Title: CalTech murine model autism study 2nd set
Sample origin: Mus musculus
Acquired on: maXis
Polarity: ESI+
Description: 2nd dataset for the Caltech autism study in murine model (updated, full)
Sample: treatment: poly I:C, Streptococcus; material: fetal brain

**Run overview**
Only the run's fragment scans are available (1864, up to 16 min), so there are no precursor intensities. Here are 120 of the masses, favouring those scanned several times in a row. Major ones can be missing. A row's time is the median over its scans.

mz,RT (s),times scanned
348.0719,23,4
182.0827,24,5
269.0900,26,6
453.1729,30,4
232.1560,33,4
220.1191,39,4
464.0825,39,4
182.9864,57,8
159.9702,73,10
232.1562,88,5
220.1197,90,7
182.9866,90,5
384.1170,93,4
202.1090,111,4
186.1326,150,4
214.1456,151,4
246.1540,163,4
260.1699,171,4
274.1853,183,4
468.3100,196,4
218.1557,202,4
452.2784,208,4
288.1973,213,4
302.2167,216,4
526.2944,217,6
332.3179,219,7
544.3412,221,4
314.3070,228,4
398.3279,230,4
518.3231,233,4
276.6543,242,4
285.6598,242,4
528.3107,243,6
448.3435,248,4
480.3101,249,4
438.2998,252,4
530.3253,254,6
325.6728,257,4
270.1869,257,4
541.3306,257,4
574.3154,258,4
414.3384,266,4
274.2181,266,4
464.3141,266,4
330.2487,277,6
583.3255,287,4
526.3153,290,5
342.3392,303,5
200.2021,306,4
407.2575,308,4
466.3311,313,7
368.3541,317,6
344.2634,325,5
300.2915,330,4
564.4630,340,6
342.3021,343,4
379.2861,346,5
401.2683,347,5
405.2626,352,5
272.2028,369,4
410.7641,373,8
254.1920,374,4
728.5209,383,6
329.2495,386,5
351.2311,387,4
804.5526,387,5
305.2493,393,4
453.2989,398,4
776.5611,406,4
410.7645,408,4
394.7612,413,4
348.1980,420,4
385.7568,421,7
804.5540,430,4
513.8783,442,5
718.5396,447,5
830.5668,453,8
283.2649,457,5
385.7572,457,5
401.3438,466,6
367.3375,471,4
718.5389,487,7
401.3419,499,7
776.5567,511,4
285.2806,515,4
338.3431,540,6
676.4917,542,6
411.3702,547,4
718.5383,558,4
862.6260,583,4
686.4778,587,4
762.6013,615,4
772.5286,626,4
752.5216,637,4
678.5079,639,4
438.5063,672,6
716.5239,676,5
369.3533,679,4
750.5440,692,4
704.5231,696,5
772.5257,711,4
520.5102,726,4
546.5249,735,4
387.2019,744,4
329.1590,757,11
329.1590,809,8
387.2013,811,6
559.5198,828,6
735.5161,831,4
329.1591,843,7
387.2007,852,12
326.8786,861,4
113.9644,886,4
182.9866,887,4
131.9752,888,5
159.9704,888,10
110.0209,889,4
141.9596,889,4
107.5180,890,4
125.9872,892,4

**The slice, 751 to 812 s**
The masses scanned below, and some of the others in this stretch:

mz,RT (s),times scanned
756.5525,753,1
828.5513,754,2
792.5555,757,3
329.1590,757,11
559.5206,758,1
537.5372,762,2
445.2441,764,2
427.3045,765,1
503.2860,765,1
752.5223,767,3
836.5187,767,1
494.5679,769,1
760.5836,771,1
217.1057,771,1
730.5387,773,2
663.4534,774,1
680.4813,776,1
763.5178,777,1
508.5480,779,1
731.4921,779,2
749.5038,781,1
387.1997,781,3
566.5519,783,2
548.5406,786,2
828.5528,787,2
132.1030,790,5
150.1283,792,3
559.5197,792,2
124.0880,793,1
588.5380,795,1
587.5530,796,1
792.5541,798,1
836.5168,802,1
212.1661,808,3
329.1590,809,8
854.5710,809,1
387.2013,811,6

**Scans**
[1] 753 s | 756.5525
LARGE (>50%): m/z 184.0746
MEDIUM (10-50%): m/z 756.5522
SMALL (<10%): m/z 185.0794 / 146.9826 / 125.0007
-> Ion C42H79NO8P+, likely [M+H]+ of C42H78NO8P; structure open. Class: Glycerophospholipids.
Assigned peaks: 125.0007: C2H6O4P+ | 184.0746: C5H15NO4P+ | 756.5522: C42H79NO8P+ precursor

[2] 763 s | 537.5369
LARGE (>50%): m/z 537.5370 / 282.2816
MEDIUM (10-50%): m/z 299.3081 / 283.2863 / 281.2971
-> Ion C34H69N2O2+, likely [M+H]+ of C34H68N2O2; structure open. Class: Fatty Acyls.
Assigned peaks: 281.2971: C18H37N2+ | 282.2816: C18H36NO+ | 299.3081: C18H39N2O+ | 537.5370: C34H69N2O2+ precursor
Ranked candidates for C34H68N2O2 [M+H]+: 0.59 N-[2-(hexadecanoylamino)ethyl]hexadecanamide, CCCCCCCCCCCCCCCC(=O)NCCNC(=O)CCCCCCCCCCCCCCC | 0.41 none of these

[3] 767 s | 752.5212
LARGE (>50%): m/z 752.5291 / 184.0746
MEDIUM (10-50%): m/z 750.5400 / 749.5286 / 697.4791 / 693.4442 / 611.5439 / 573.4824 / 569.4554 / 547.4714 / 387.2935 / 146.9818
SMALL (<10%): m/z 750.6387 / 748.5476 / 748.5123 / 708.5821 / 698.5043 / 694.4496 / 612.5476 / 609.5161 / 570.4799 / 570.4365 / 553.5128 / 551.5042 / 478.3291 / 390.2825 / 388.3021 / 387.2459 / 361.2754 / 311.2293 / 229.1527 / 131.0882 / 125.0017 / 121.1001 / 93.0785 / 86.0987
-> Ion C42H75NO8P+, likely [M+H]+ of C42H74NO8P; structure open.
Assigned peaks: 86.0987: C5H12N+ | 125.0017: C2H6O4P+ | 131.0882: C10H11+ | 184.0746: C5H15NO4P+ | 361.2754: C23H37O3+ | 387.2935: C25H39O3+ | 478.3291: C24H49NO6P+ | 611.5439: C41H71O3+ | 694.4496: C38H65NO8P+ | 697.4791: C39H70O8P+ | 752.5291: C42H75NO8P+ precursor

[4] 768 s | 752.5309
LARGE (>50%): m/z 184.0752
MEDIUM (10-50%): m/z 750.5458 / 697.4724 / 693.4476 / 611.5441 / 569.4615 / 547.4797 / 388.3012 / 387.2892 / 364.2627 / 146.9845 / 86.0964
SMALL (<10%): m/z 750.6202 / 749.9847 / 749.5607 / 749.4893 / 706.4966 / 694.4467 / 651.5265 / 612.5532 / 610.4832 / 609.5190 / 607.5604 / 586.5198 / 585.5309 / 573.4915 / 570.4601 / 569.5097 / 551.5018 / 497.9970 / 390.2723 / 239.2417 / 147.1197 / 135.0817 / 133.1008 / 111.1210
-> A weak lead: PC 34:5, C42H74NO8P, [M+H]+. A better scan would help confirm this.
Assigned peaks: 86.0964: C5H12N+ | 133.1008: C10H13+ | 135.0817: C9H11O+ | 146.9845: C4H4O4P+ | 387.2892: C25H39O3+ | 547.4797: C35H63O4+ | 569.5097: C35H70O3P+ | 573.4915: C37H65O4+ | 585.5309: C39H69O3+ | 611.5441: C41H71O3+ | 693.4476: C39H66O8P+ | 694.4467: C38H65NO8P+

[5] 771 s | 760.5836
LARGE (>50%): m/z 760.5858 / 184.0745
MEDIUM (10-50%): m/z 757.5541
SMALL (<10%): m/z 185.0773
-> Fragments are those of a phosphatidylcholine. Mass fits PC 34:1, C42H82NO8P, as [M+H]+.
Assigned peaks: 184.0745: C5H15NO4P+ | 760.5858: C42H83NO8P+ precursor

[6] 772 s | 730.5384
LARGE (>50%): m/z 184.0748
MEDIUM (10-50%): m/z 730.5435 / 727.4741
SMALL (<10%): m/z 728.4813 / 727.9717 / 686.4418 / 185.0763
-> PC 32:2, C40H76NO8P, [M+H]+; phosphatidylcholine by its class-specific fragments.
Assigned peaks: 184.0748: C5H15NO4P+ | 730.5435: C40H77NO8P+ precursor

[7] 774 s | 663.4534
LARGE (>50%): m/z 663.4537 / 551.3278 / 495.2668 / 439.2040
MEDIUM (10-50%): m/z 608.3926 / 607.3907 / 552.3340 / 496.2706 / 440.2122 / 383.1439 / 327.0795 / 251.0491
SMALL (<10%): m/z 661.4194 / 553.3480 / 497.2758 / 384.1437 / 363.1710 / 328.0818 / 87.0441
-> C42H63O4P, seen as [M+H]+. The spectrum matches Tris(2,4-di-tert-butylphenyl)phosphate, CC(C)(C)c1ccc(OP(=O)(Oc2ccc(C(C)(C)C)cc2C(C)(C)C)Oc2ccc(C(C)(C)C)cc2C(C)(C)C)c(C(C)(C)C)c1 (MSI level 2). Belongs to Organic phosphoric acids and derivatives.
Assigned peaks: 383.1439: C22H24O4P+ | 439.2040: C26H32O4P+ | 495.2668: C30H40O4P+ | 551.3278: C34H48O4P+ | 607.3907: C38H56O4P+ | 663.4537: C42H64O4P+ precursor

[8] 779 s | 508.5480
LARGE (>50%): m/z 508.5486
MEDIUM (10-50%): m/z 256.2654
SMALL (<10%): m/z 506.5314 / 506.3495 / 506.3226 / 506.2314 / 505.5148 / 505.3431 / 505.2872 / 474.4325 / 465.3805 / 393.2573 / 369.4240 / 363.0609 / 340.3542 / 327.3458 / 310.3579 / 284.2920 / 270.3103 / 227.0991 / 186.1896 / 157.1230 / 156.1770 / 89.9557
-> Best ion formula, uncertain: C34H70NO+.

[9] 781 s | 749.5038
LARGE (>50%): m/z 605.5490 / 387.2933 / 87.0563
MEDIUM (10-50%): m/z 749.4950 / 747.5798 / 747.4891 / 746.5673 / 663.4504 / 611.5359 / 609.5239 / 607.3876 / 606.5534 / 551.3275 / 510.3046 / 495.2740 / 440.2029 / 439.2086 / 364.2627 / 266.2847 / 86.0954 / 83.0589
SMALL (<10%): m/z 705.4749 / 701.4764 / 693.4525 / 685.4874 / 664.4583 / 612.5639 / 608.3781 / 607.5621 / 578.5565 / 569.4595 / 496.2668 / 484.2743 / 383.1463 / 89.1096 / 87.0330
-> Fragments with one fitting formula: 89.1096 C4H13N2+, 87.0563 C3H7N2O+, 86.0954 C5H12N+. No formula scored well. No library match.

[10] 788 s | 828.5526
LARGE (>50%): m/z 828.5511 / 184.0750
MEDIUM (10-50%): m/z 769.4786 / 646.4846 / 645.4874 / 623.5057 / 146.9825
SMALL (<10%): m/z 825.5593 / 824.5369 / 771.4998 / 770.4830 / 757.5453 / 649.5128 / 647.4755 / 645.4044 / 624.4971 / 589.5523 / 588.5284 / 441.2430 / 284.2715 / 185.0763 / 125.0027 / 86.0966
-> Best ion formula, uncertain: C46H80NNaO8P+. Class: Glycerophospholipids.
Assigned peaks: 86.0966: C5H12N+ | 146.9825: C2H5NaO4P+ | 769.4786: C43H71NaO8P+ | 771.4998: C43H73NaO8P+ | 828.5511: C46H80NNaO8P+ precursor

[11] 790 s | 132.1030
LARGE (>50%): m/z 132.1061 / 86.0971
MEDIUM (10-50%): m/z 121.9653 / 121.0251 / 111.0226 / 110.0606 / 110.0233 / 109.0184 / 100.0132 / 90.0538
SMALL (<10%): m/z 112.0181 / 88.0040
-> Losses from the precursor: CH2O2 to 86.0971. Fragments with one fitting formula: 86.0971 C5H12N+. Often a marker: 86.0971 (leucine or isoleucine immonium); isomers are possible. No formula scored well. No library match.

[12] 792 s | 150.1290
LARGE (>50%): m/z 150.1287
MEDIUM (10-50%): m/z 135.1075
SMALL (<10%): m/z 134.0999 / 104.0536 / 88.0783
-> Composition C10H16N+; not identified further. A better scan would help confirm this.

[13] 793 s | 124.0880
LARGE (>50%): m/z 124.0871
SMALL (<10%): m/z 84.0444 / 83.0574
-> Best ion formula, uncertain: C6H10N3+. A better scan would help confirm this.

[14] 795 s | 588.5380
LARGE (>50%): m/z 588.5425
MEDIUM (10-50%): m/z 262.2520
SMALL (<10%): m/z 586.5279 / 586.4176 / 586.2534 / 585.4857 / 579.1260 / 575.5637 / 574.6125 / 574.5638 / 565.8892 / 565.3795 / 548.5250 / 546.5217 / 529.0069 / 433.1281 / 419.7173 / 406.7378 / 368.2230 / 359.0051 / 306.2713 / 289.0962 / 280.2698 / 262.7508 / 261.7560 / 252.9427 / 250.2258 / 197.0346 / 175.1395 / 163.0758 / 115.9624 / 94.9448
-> Best ion formula, uncertain: C38H70NO3+.

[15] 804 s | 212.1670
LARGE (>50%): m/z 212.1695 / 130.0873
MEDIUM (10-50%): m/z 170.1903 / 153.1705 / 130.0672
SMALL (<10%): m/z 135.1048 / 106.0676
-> Ranked ion formulas (unconfirmed): C12H22NO2+ 0.25. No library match.

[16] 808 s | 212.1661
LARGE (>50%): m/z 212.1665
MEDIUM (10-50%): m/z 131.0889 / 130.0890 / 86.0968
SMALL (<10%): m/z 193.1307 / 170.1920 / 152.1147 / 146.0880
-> Best ion formula, uncertain: C12H22NO2+. A better scan would help confirm this.

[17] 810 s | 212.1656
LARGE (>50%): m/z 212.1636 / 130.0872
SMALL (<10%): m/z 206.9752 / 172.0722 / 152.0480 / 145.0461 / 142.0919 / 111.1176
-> Ion C12H22NO2+, likely [M+H]+ of C12H21NO2; structure open.
Assigned peaks: 111.1176: C8H15+ | 130.0872: C6H12NO2+ | 212.1636: C12H22NO2+ precursor

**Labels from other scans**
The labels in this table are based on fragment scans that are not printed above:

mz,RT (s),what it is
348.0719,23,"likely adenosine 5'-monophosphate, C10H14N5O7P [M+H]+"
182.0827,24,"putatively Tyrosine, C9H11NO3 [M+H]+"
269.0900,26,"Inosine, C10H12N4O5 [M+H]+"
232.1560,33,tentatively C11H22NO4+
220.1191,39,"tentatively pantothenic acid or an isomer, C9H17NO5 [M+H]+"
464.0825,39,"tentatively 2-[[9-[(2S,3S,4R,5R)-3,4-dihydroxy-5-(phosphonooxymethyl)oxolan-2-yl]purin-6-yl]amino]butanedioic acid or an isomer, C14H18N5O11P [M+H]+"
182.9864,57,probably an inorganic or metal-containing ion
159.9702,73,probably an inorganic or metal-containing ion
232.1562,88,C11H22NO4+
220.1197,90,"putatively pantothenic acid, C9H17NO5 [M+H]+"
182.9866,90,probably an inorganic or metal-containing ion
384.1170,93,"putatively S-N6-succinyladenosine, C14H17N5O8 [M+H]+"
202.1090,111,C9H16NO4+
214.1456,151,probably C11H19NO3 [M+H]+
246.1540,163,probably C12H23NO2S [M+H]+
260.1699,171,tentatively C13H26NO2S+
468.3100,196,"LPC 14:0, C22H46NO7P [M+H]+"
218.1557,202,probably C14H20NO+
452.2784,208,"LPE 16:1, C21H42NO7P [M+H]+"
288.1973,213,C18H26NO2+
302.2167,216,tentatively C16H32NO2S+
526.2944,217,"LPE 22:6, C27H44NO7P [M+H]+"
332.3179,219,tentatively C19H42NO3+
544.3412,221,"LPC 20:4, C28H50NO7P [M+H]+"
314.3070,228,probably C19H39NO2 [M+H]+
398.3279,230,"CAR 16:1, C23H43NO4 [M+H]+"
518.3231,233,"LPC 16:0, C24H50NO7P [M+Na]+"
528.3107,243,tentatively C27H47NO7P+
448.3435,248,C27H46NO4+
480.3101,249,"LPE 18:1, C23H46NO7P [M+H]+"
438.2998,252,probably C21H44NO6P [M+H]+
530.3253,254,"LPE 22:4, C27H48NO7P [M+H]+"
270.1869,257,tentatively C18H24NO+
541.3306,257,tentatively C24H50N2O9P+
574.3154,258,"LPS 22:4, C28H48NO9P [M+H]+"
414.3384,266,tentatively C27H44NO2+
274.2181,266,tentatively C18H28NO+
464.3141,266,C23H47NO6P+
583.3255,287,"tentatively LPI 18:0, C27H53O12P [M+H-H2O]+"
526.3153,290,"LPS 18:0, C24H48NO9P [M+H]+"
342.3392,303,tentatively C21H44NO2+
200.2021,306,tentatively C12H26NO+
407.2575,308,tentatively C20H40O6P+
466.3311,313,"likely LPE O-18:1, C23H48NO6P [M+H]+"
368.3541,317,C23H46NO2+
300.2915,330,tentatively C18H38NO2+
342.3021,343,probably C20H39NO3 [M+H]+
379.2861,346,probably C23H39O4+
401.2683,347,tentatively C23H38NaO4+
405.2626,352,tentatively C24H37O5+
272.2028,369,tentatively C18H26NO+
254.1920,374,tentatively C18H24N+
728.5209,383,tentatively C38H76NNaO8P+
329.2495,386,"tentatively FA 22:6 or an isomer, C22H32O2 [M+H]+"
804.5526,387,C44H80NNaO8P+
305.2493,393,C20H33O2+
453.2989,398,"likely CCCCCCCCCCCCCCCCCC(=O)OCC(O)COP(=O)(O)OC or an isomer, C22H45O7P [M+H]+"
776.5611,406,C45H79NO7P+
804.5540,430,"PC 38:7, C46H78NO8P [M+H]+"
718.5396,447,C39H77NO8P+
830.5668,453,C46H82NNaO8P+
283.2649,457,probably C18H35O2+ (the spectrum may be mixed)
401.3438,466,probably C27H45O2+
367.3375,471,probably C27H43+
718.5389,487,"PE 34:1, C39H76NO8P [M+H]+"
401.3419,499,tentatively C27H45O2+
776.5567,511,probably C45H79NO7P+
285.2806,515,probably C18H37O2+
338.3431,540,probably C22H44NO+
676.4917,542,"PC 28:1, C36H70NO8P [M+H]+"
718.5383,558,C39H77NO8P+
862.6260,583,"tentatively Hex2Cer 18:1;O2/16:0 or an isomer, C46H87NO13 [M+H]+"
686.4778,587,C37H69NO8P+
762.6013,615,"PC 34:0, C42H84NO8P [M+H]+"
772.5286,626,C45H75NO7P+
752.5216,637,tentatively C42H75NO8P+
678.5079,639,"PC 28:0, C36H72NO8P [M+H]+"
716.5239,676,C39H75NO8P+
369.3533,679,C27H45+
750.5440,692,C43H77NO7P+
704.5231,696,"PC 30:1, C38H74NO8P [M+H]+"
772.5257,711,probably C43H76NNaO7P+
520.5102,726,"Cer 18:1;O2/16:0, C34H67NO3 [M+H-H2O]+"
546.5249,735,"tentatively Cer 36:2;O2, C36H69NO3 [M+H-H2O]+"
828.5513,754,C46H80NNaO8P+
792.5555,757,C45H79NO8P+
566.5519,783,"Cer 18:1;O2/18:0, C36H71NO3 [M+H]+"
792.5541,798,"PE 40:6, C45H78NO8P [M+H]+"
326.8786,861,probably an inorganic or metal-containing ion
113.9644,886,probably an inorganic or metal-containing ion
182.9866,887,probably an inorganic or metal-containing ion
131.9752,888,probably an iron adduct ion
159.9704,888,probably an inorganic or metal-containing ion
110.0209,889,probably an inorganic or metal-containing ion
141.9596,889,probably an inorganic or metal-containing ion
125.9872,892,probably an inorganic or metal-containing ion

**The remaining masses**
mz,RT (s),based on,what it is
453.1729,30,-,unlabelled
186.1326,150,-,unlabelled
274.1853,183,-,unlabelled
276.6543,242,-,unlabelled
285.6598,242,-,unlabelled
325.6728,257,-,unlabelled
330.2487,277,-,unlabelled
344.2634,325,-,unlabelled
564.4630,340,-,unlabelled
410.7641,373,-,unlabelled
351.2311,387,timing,probably [M+Na]+ of the molecule that gives 329.2495 (tentatively FA 22:6 or an isomer)
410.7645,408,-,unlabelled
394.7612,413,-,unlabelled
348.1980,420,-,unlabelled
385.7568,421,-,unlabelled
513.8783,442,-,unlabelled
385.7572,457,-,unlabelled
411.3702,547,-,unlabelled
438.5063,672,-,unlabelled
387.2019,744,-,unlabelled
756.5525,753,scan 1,probably C42H78NO8P [M+H]+
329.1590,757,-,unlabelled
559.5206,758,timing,probably [M+Na]+ of the molecule that gives 537.5372 (C34H68N2O2)
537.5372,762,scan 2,probably C34H68N2O2 [M+H]+
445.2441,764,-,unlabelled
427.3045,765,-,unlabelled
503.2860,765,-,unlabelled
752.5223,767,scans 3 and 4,"tentatively PC 34:5, C42H74NO8P [M+H]+"
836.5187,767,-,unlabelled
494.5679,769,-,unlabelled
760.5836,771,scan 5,"PC 34:1, C42H82NO8P [M+H]+"
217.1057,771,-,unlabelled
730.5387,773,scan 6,"PC 32:2, C40H76NO8P [M+H]+"
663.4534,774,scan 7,"putatively Tris(2,4-di-tert-butylphenyl)phosphate, C42H63O4P [M+H]+, usually a lab contaminant"
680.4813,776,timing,"probably [M+NH4]+ of the molecule that gives 663.4534 (putatively Tris(2,4-di-tert-butylphenyl)phosphate), usually a lab contaminant"
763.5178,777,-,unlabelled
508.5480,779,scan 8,tentatively C34H70NO+
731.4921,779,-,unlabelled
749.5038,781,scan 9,unlabelled
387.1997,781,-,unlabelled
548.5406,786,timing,probably [M+H-H2O]+ of the molecule that gives 566.5519 (Cer 18:1;O2/18:0)
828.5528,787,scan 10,tentatively C46H80NNaO8P+
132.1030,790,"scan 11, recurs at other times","unlabelled (perhaps background, or a peak's tail)"
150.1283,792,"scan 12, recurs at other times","probably C10H16N+ (perhaps background, or a peak's tail)"
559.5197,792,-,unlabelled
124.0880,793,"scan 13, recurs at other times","tentatively C6H10N3+ (perhaps background, or a peak's tail)"
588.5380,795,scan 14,tentatively C38H70NO3+
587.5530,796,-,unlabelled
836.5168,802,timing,probably [M+2Na-H]+ of the molecule that gives 792.5541 (PE 40:6)
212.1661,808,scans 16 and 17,probably C12H21NO2 [M+H]+
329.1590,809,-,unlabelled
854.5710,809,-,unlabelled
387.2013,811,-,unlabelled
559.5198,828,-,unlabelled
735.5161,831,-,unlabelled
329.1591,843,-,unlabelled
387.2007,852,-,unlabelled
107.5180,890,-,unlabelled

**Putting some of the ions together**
- At 386 s, 2 masses probably come from one molecule, tentatively FA 22:6 or an isomer (C22H32O2): 329.2495 [M+H]+ and 351.2311 [M+Na]+.
- At 762 s, 2 masses probably come from one molecule, C34H68N2O2: 537.5372 [M+H]+ and 559.5206 [M+Na]+.
- At 774 s, 2 masses probably come from one molecule, putatively Tris(2,4-di-tert-butylphenyl)phosphate (C42H63O4P), usually a lab contaminant: 663.4534 [M+H]+ and 680.4813 [M+NH4]+.
- At 783 s, 2 masses probably come from one molecule, Cer 18:1;O2/18:0 (C36H71NO3): 566.5519 [M+H]+ and 548.5406 [M+H-H2O]+.
- At 798 s, 2 masses probably come from one molecule, PE 40:6 (C45H78NO8P): 792.5541 [M+H]+ and 836.5168 [M+2Na-H]+.